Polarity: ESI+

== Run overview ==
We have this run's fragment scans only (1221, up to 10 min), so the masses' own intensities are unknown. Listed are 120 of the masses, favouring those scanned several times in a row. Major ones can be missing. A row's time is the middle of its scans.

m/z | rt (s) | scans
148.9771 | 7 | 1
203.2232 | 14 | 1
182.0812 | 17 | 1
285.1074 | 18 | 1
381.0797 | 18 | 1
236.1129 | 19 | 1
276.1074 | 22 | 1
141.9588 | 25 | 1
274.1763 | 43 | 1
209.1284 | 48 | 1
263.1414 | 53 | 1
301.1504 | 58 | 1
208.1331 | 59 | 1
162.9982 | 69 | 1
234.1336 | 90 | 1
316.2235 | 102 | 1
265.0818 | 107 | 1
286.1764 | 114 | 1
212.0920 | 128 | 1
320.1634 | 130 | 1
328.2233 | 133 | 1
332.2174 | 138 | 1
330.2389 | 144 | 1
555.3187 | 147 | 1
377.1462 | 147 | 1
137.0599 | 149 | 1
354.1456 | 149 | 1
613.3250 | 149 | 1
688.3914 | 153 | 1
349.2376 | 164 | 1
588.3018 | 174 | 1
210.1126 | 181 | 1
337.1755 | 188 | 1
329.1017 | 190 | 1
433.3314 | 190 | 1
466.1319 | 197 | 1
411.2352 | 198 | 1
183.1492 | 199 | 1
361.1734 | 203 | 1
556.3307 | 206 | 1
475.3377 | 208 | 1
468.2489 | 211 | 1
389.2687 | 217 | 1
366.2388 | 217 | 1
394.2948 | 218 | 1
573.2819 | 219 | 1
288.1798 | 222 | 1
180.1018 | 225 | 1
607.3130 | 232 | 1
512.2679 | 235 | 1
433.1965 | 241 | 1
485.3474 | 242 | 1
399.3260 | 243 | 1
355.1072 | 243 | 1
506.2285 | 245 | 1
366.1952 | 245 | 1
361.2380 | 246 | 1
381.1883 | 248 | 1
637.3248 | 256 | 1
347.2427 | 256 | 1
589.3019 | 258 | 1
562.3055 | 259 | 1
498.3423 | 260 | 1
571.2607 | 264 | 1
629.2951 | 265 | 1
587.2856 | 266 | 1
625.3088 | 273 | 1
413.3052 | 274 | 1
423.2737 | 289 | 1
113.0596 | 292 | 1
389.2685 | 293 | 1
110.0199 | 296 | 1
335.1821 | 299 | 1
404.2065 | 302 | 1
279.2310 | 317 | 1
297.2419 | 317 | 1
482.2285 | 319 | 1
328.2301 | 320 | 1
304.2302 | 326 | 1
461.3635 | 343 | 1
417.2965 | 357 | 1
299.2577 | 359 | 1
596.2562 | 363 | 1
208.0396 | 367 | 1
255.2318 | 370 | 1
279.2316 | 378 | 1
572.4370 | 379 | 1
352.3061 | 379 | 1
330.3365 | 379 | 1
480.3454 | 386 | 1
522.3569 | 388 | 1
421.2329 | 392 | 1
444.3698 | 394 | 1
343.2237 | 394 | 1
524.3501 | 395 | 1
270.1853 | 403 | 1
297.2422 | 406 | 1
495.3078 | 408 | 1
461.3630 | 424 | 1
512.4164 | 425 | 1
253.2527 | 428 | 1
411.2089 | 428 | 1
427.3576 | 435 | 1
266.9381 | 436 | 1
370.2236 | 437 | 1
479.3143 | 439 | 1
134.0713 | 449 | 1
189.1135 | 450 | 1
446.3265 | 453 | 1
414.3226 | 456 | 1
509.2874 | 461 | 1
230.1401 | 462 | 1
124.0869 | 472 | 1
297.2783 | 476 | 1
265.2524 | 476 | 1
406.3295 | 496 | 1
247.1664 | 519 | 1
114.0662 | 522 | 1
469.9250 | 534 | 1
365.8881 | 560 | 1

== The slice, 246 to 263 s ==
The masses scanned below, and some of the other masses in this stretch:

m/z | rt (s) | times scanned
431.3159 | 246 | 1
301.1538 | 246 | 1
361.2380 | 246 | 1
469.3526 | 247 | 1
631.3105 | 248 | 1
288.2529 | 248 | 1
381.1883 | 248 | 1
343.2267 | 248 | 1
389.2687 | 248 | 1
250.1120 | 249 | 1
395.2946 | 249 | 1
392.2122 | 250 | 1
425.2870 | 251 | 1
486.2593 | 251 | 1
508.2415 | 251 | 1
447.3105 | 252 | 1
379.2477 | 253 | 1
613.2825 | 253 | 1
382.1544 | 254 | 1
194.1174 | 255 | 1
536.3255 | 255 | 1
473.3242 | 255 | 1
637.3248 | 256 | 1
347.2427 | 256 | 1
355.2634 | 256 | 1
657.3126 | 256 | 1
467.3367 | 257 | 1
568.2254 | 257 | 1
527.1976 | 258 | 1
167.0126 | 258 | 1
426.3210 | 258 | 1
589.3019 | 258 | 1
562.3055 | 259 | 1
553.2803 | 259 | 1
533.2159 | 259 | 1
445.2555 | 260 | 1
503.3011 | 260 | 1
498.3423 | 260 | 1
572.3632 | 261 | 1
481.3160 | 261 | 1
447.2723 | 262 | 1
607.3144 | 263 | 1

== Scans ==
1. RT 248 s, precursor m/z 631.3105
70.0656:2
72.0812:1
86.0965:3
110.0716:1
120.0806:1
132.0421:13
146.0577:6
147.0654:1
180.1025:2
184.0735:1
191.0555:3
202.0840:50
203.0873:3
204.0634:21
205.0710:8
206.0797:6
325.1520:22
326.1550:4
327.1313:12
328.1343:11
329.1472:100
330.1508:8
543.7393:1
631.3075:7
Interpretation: Tentative composition C33H44N4NaO7+.
Fragment ions: 631.3075 C33H44N4NaO7+ precursor; 328.1343 C22H18NO2+; 206.0797 C9H13NNaO3+; 205.0710 C8H13O6+; 204.0634 C9H11NNaO3+; 202.0840 C10H13NNaO2+; 146.0577 C7H9NNaO+; 132.0421 C6H7NNaO+
Structure candidates for C33H44N4O7 [M+Na]+, most likely first: CCC1=C(C)C(Cc2[nH]c(Cc3[nH]c(CC4NC(=O)C(C)=C4CCO)c(C)c3CCC(=O)O)c(CCC(=O)O)c2C)NC1=O 25%; other 75%

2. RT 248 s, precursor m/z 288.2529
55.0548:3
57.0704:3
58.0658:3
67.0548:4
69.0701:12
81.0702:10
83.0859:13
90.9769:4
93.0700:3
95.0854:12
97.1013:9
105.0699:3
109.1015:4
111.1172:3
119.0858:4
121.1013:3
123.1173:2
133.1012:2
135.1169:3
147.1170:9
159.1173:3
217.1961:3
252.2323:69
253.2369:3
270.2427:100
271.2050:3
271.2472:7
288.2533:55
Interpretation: Tentatively the lipid SPB 16:1;O3 (C16H33NO3, [M+H]+).
Fragment ions: 288.2533 C16H34NO3+ precursor; 270.2427 C16H32NO2+ (H2O lost); 252.2323 C16H30NO+ (2 H2O lost); 147.1170 C11H15+; 97.1013 C7H13+; 95.0854 C7H11+; 83.0859 C6H11+; 81.0702 C6H9+; 69.0701 C5H9+

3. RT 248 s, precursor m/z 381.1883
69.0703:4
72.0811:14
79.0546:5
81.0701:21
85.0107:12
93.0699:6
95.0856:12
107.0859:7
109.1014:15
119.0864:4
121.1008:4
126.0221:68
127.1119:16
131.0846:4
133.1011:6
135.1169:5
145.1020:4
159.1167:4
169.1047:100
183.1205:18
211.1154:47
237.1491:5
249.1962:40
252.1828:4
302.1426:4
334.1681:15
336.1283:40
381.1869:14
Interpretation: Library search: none. Ranked ion formulas (unconfirmed): C16H33N2O4S2+ 0.09. Small ions: 135.1169 C10H15+, 133.1011 C10H13+, 127.1119 C8H15O+, 109.1014 C8H13+, 107.0859 C8H11+, 95.0856 C7H11+, 93.0699 C7H9+, 81.0701 C6H9+, 72.0811 C4H10N+.

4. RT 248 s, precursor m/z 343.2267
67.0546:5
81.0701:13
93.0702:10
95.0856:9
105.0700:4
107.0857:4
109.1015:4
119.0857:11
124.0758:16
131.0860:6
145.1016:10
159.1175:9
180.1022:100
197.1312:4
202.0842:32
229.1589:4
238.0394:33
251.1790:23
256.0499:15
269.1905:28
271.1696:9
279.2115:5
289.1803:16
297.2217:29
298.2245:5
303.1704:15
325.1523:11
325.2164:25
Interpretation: Ion formula C22H31O3+; adduct and structure open. Much of the strong signal is not assigned to this ion.

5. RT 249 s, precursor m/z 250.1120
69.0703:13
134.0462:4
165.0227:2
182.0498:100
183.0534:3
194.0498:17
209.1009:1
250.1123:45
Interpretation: [M+H]+ of C11H15N5S; best candidate, uncertain: N-(3-methylbut-2-enyl)-2-methylsulfanyl-7H-purin-6-amine, CSc1nc(NCC=C(C)C)c2[nH]cnc2n1.
Fragment ions: 250.1123 C11H16N5S+ precursor; 194.0498 C7H8N5S+ (C4H8 lost); 182.0498 C6H8N5S+ (C5H8 lost); 134.0462 C5H4N5+; 69.0703 C5H9+
Structure candidates for C11H15N5S [M+H]+, most likely first: N-(3-methylbut-2-enyl)-2-methylsulfanyl-7H-purin-6-amine, CSc1nc(NCC=C(C)C)c2[nH]cnc2n1 62%; other 38%

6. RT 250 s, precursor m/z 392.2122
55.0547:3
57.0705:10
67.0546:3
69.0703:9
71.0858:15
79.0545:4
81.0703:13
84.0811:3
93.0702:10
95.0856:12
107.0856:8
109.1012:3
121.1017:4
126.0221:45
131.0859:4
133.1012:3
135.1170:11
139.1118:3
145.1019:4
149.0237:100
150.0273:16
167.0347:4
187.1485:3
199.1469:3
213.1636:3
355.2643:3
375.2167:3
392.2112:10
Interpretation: Tentative composition C18H34NO6S+. A better scan would help confirm this.
Fragment ions: 392.2112 C18H34NO6S+ precursor; 149.0237 C8H5O3+; 135.1170 C10H15+; 126.0221 C2H8NO3S+; 121.1017 C9H13+; 107.0856 C8H11+; 95.0856 C7H11+; 93.0702 C7H9+; 81.0703 C6H9+; 79.0545 C6H7+; 71.0858 C5H11+; 69.0703 C5H9+; 57.0705 C4H9+

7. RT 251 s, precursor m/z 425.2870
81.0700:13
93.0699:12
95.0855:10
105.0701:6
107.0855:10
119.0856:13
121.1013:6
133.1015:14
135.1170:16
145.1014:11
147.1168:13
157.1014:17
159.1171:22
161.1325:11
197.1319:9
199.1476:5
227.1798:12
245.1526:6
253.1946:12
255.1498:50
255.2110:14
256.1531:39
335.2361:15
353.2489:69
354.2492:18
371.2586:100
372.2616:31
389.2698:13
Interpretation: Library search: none. No confident formula. Small ions: 161.1325 C12H17+, 159.1171 C12H15+, 157.1014 C12H13+, 147.1168 C11H15+, 145.1014 C11H13+, 135.1170 C10H15+, 133.1015 C10H13+, 121.1013 C9H13+, 119.0856 C9H11+, 107.0855 C8H11+, 105.0701 C8H9+, 95.0855 C7H11+, 93.0699 C7H9+, 81.0700 C6H9+.

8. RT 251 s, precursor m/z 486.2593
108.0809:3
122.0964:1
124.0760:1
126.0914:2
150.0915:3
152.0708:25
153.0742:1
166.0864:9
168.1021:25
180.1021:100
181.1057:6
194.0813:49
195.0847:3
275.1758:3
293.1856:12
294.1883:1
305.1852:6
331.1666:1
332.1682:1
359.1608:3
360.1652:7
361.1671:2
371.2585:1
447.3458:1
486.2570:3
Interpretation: Likely formula C26H35N3O6 ([M+H]+, ion C26H36N3O6+).
Fragment ions: 486.2570 C26H36N3O6+ precursor; 305.1852 C17H25N2O3+; 293.1856 C16H25N2O3+; 194.0813 C10H12NO3+; 180.1021 C10H14NO2+; 168.1021 C9H14NO2+; 166.0864 C9H12NO2+; 152.0708 C8H10NO2+
Structure candidates for C26H35N3O6 [M+H]+, most likely first: CCC1C(=O)NC(Cc2[nH]c(Cc3[nH]c(C=O)c(C)c3CCC(=O)O)c(CCC(=O)O)c2C)C1C (in silico) 12%; other 88%

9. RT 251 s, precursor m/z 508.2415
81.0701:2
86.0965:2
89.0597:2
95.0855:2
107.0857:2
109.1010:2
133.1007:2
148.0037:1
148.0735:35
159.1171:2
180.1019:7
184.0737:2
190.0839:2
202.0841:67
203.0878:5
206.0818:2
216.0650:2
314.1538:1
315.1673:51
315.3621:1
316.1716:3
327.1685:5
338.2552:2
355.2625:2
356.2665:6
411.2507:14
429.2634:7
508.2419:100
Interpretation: Appears at about the same time as scan 8, and together they fit one molecule, C26H35N3O6, as [M+H]+ there and [M+Na]+ here. The ion is then C26H35N3NaO6+.
Fragment ions: 508.2419 C26H35N3NaO6+ precursor; 429.2634 C24H35N3O4+•; 327.1685 C17H24N2NaO3+; 315.1673 C16H24N2NaO3+; 202.0841 C10H13NNaO2+; 180.1019 C10H14NO2+; 148.0735 C7H11NNaO+

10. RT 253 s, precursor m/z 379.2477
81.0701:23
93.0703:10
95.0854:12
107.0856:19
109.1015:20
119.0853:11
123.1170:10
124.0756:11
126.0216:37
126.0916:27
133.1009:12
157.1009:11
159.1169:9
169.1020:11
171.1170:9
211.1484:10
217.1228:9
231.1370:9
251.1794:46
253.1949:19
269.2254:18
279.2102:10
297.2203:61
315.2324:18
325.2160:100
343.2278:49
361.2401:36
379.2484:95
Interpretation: Ion formula C22H35O5+; adduct and structure open.
Fragment ions: 379.2484 C22H35O5+ precursor; 343.2278 C22H31O3+ (2 H2O lost); 325.2160 C22H29O2+ (3 H2O lost); 315.2324 C21H31O2+ (CH2O2 + H2O lost); 297.2203 C21H29O+; 279.2102 C21H27+; 269.2254 C20H29+; 253.1949 C19H25+; 251.1794 C19H23+; 217.1228 C14H17O2+; 171.1170 C13H15+; 169.1020 C13H13+; 159.1169 C12H15+; 157.1009 C12H13+; 133.1009 C10H13+; 123.1170 C9H15+; 119.0853 C9H11+; 109.1015 C8H13+; 107.0856 C8H11+; 95.0854 C7H11+; 93.0703 C7H9+; 81.0701 C6H9+

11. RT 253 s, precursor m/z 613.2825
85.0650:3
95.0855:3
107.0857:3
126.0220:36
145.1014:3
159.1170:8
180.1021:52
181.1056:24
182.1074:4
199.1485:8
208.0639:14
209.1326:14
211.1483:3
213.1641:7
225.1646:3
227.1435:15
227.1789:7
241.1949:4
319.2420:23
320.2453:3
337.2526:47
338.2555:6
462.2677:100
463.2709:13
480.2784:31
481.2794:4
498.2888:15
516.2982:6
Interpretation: Ion formula C26H49N2O10S2+; adduct and structure open.
Fragment ions: 516.2982 C26H46NO7S+ (H3NO3S lost); 227.1789 C17H23+; 227.1435 C16H19O+; 213.1641 C16H21+; 208.0639 C7H14NO4S+; 199.1485 C15H19+; 180.1021 C10H14NO2+; 159.1170 C12H15+; 126.0220 C2H8NO3S+

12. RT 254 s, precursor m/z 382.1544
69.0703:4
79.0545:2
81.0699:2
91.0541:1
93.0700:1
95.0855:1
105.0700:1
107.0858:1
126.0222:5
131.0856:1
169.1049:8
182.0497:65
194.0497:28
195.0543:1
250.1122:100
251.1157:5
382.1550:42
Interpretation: [M+H]+ of C16H23N5O4S, probably CSc1nc(NCC=C(C)C)c2ncn(C3OC(CO)C(O)C3O)c2n1.
Fragment ions: 382.1550 C16H24N5O4S+ precursor; 250.1122 C11H16N5S+ (*n1cnc2c(NCC=C(C)C)nc(SC)nc21); 194.0497 C7H8N5S+; 182.0497 C6H8N5S+; 169.1049 C10H17S+; 126.0222 C2H8NO3S+; 69.0703 C5H9+ (*CC=C(C)C)
Structure candidates for C16H23N5O4S [M+H]+, most likely first: CSc1nc(NCC=C(C)C)c2ncn(C3OC(CO)C(O)C3O)c2n1 74%; other 26%

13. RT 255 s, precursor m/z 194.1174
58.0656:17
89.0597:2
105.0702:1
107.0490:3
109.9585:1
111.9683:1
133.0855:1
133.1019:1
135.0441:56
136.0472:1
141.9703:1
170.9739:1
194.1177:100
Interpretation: [M]+ of C11H16NO2; best candidate, uncertain: (4-carboxyphenyl)methyl-trimethylazanium, C[N+](C)(C)Cc1ccc(C(=O)O)cc1.
Fragment ions: 194.1177 C11H16NO2+ precursor; 135.0441 C8H7O2+ (C3H9N lost); 107.0490 C7H7O+ (C4H9NO lost); 58.0656 C3H8N+
Structure candidates for C11H16NO2 [M]+, most likely first: (4-carboxyphenyl)methyl-trimethylazanium, C[N+](C)(C)Cc1ccc(C(=O)O)cc1 58%; (3-carboxyphenyl)methyl-trimethylazanium, C[N+](C)(C)Cc1cccc(C(=O)O)c1 6%; other 36%

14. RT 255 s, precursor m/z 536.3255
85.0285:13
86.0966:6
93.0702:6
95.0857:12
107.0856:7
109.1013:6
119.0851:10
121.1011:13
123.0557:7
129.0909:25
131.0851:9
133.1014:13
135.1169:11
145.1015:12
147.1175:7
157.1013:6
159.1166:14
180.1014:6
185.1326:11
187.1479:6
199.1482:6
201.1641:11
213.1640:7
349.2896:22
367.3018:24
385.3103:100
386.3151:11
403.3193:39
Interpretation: Tentative composition C26H50NO8S+.

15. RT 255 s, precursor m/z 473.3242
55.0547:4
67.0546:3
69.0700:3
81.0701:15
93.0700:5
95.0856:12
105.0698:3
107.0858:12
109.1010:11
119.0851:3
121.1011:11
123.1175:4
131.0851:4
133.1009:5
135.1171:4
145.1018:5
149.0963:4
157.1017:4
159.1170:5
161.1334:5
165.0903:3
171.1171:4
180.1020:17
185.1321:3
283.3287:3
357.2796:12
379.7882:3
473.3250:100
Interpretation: Likely formula C27H46O5 ([M+Na]+, ion C27H46NaO5+).
Fragment ions: 473.3250 C27H46NaO5+ precursor; 357.2796 C24H37O2+; 185.1321 C14H17+; 171.1171 C13H15+; 165.0903 C10H13O2+; 161.1334 C12H17+; 159.1170 C12H15+; 157.1017 C12H13+; 149.0963 C10H13O+; 145.1018 C11H13+; 135.1171 C10H15+; 133.1009 C10H13+; 131.0851 C10H11+; 123.1175 C9H15+; 121.1011 C9H13+; 119.0851 C9H11+; 109.1010 C8H13+; 107.0858 C8H11+; 105.0698 C8H9+; 95.0856 C7H11+; 93.0700 C7H9+; 81.0701 C6H9+; 69.0700 C5H9+; 67.0546 C5H7+; 55.0547 C4H7+

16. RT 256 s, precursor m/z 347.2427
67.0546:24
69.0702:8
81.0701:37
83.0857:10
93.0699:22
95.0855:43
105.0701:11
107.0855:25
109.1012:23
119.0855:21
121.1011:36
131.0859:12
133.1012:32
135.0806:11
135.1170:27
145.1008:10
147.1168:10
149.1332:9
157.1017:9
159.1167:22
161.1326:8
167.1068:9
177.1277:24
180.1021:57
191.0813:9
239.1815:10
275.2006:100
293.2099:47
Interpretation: Likely formula C18H34O6 ([M+H]+, ion C18H35O6+).
Fragment ions: 275.2006 C18H27O2+; 177.1277 C12H17O+; 167.1068 C10H15O2+; 161.1326 C12H17+; 159.1167 C12H15+; 157.1017 C12H13+; 149.1332 C11H17+; 147.1168 C11H15+; 145.1008 C11H13+; 135.1170 C10H15+; 135.0806 C9H11O+; 133.1012 C10H13+; 131.0859 C10H11+; 121.1011 C9H13+; 119.0855 C9H11+; 109.1012 C8H13+; 107.0855 C8H11+; 105.0701 C8H9+; 95.0855 C7H11+; 93.0699 C7H9+; 83.0857 C6H11+; 81.0701 C6H9+; 69.0702 C5H9+; 67.0546 C5H7+

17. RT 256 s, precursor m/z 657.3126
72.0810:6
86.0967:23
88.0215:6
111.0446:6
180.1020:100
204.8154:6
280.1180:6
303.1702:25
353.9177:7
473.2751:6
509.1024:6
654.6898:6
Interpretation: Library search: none. No confident formula. Small ions: 111.0446 C6H7O2+, 86.0967 C5H12N+, 72.0810 C4H10N+. Commonly read as 86.0967 (leucine or isoleucine immonium), though other structures fit.

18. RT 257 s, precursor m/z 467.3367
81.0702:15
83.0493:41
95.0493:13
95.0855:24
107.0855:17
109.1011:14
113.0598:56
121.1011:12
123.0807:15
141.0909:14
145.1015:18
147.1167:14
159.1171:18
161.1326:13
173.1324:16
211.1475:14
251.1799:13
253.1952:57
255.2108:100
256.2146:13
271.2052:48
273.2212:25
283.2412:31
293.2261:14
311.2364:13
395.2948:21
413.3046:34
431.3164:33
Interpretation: Ion formula C27H47O6+; adduct and structure open.
Fragment ions: 431.3164 C27H43O4+ (2 H2O lost); 413.3046 C27H41O3+ (3 H2O lost); 395.2948 C27H39O2+; 273.2212 C19H29O+; 255.2108 C19H27+; 253.1952 C19H25+; 251.1799 C19H23+; 211.1475 C16H19+; 173.1324 C13H17+; 161.1326 C12H17+; 159.1171 C12H15+; 147.1167 C11H15+; 145.1015 C11H13+; 141.0909 C8H13O2+; 123.0807 C8H11O+; 121.1011 C9H13+; 113.0598 C6H9O2+; 109.1011 C8H13+; 107.0855 C8H11+; 95.0855 C7H11+; 95.0493 C6H7O+; 83.0493 C5H7O+; 81.0702 C6H9+

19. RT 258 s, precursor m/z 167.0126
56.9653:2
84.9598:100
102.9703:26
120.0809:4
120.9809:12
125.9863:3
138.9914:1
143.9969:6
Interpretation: Likely inorganic or metal-containing ion.

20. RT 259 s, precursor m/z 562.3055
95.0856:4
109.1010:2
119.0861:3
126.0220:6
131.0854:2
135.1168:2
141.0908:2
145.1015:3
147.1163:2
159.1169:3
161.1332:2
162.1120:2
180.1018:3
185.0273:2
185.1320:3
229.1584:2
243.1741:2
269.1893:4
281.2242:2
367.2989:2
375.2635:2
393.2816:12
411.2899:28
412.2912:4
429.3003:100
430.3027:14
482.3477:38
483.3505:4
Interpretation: Tentative composition C27H48NO9S+.

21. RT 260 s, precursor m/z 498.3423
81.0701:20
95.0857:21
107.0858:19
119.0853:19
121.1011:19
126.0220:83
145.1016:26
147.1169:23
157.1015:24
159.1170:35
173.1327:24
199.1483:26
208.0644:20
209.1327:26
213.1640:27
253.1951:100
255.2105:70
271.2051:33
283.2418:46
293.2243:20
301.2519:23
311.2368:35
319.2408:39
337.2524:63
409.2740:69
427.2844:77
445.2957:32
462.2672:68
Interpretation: Likely formula C27H44O7 ([M+NH4]+, ion C27H48NO7+).
Fragment ions: 445.2957 C27H41O5+ (2 H2O + NH3 lost); 427.2844 C27H39O4+; 409.2740 C27H37O3+; 337.2524 C24H33O+; 301.2519 C21H33O+; 271.2051 C19H27O+; 255.2105 C19H27+; 253.1951 C19H25+; 213.1640 C16H21+; 209.1327 C16H17+; 199.1483 C15H19+; 173.1327 C13H17+; 159.1170 C12H15+; 157.1015 C12H13+; 147.1169 C11H15+; 145.1016 C11H13+; 121.1011 C9H13+; 119.0853 C9H11+; 107.0858 C8H11+; 95.0857 C7H11+; 81.0701 C6H9+

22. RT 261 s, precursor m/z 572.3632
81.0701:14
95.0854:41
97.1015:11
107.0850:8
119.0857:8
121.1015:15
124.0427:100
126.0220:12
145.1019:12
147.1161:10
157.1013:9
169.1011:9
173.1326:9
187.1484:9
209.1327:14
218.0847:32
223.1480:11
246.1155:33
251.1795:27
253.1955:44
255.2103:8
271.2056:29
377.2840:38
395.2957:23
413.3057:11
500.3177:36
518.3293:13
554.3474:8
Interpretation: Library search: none. No confident formula. Small ions: 173.1326 C13H17+, 169.1011 C13H13+, 157.1013 C12H13+, 145.1019 C11H13+, 121.1015 C9H13+, 119.0857 C9H11+, 107.0850 C8H11+, 97.1015 C7H13+, 95.0854 C7H11+, 81.0701 C6H9+.

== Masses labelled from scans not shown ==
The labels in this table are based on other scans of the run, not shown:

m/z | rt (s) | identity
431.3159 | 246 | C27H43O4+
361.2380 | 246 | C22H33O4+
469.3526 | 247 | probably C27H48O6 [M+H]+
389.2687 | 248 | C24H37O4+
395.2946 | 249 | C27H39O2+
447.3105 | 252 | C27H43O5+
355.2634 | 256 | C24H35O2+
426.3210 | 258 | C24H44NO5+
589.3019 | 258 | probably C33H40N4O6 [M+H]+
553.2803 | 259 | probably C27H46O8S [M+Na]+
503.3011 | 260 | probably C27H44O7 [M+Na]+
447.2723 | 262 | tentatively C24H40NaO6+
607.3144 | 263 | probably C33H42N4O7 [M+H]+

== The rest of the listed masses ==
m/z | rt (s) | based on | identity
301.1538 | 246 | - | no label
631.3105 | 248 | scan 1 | tentatively C33H44N4NaO7+
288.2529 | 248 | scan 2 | tentatively SPB 16:1;O3, C16H33NO3 [M+H]+
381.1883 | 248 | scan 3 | no label
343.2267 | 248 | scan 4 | probably C22H31O3+ (the spectrum may be mixed)
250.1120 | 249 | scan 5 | tentatively N-(3-methylbut-2-enyl)-2-methylsulfanyl-7H-purin-6-amine, C11H15N5S [M+H]+
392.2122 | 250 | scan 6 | tentatively C18H34NO6S+
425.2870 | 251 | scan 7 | no label
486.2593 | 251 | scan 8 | probably C26H35N3O6 [M+H]+
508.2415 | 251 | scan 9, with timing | probably [M+Na]+ of the molecule that gives 486.2593 (C26H35N3O6)
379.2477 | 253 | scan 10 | C22H35O5+
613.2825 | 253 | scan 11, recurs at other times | C26H49N2O10S2+ (perhaps background, or a peak's tail)
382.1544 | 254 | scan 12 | likely CSc1nc(NCC=C(C)C)c2ncn(C3OC(CO)C(O)C3O)c2n1, C16H23N5O4S [M+H]+
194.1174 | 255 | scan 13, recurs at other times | tentatively (4-carboxyphenyl)methyl-trimethylazanium, C11H16NO2 [M]+, usually a lab contaminant (perhaps background, or a peak's tail)
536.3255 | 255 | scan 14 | tentatively C26H50NO8S+
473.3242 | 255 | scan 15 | probably C27H46O5 [M+Na]+
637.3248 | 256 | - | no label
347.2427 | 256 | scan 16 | probably C18H34O6 [M+H]+
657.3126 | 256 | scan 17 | no label
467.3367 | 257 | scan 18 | C27H47O6+
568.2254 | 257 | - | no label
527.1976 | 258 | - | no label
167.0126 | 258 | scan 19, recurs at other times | probably an inorganic or metal-containing ion (perhaps background, or a peak's tail)
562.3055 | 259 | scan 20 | tentatively C27H48NO9S+
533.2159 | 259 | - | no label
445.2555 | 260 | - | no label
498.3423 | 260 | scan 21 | probably C27H44O7 [M+NH4]+
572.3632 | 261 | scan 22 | no label
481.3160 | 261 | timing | probably [M+H]+ of the molecule that gives 498.3423 (C27H44O7)

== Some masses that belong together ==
- At 251 s, 2 masses probably come from one molecule, C26H35N3O6: 486.2593 [M+H]+ and 508.2415 [M+Na]+.
- At 260 s, 2 masses probably come from one molecule, C27H44O7: 498.3423 [M+NH4]+ and 481.3160 [M+H]+.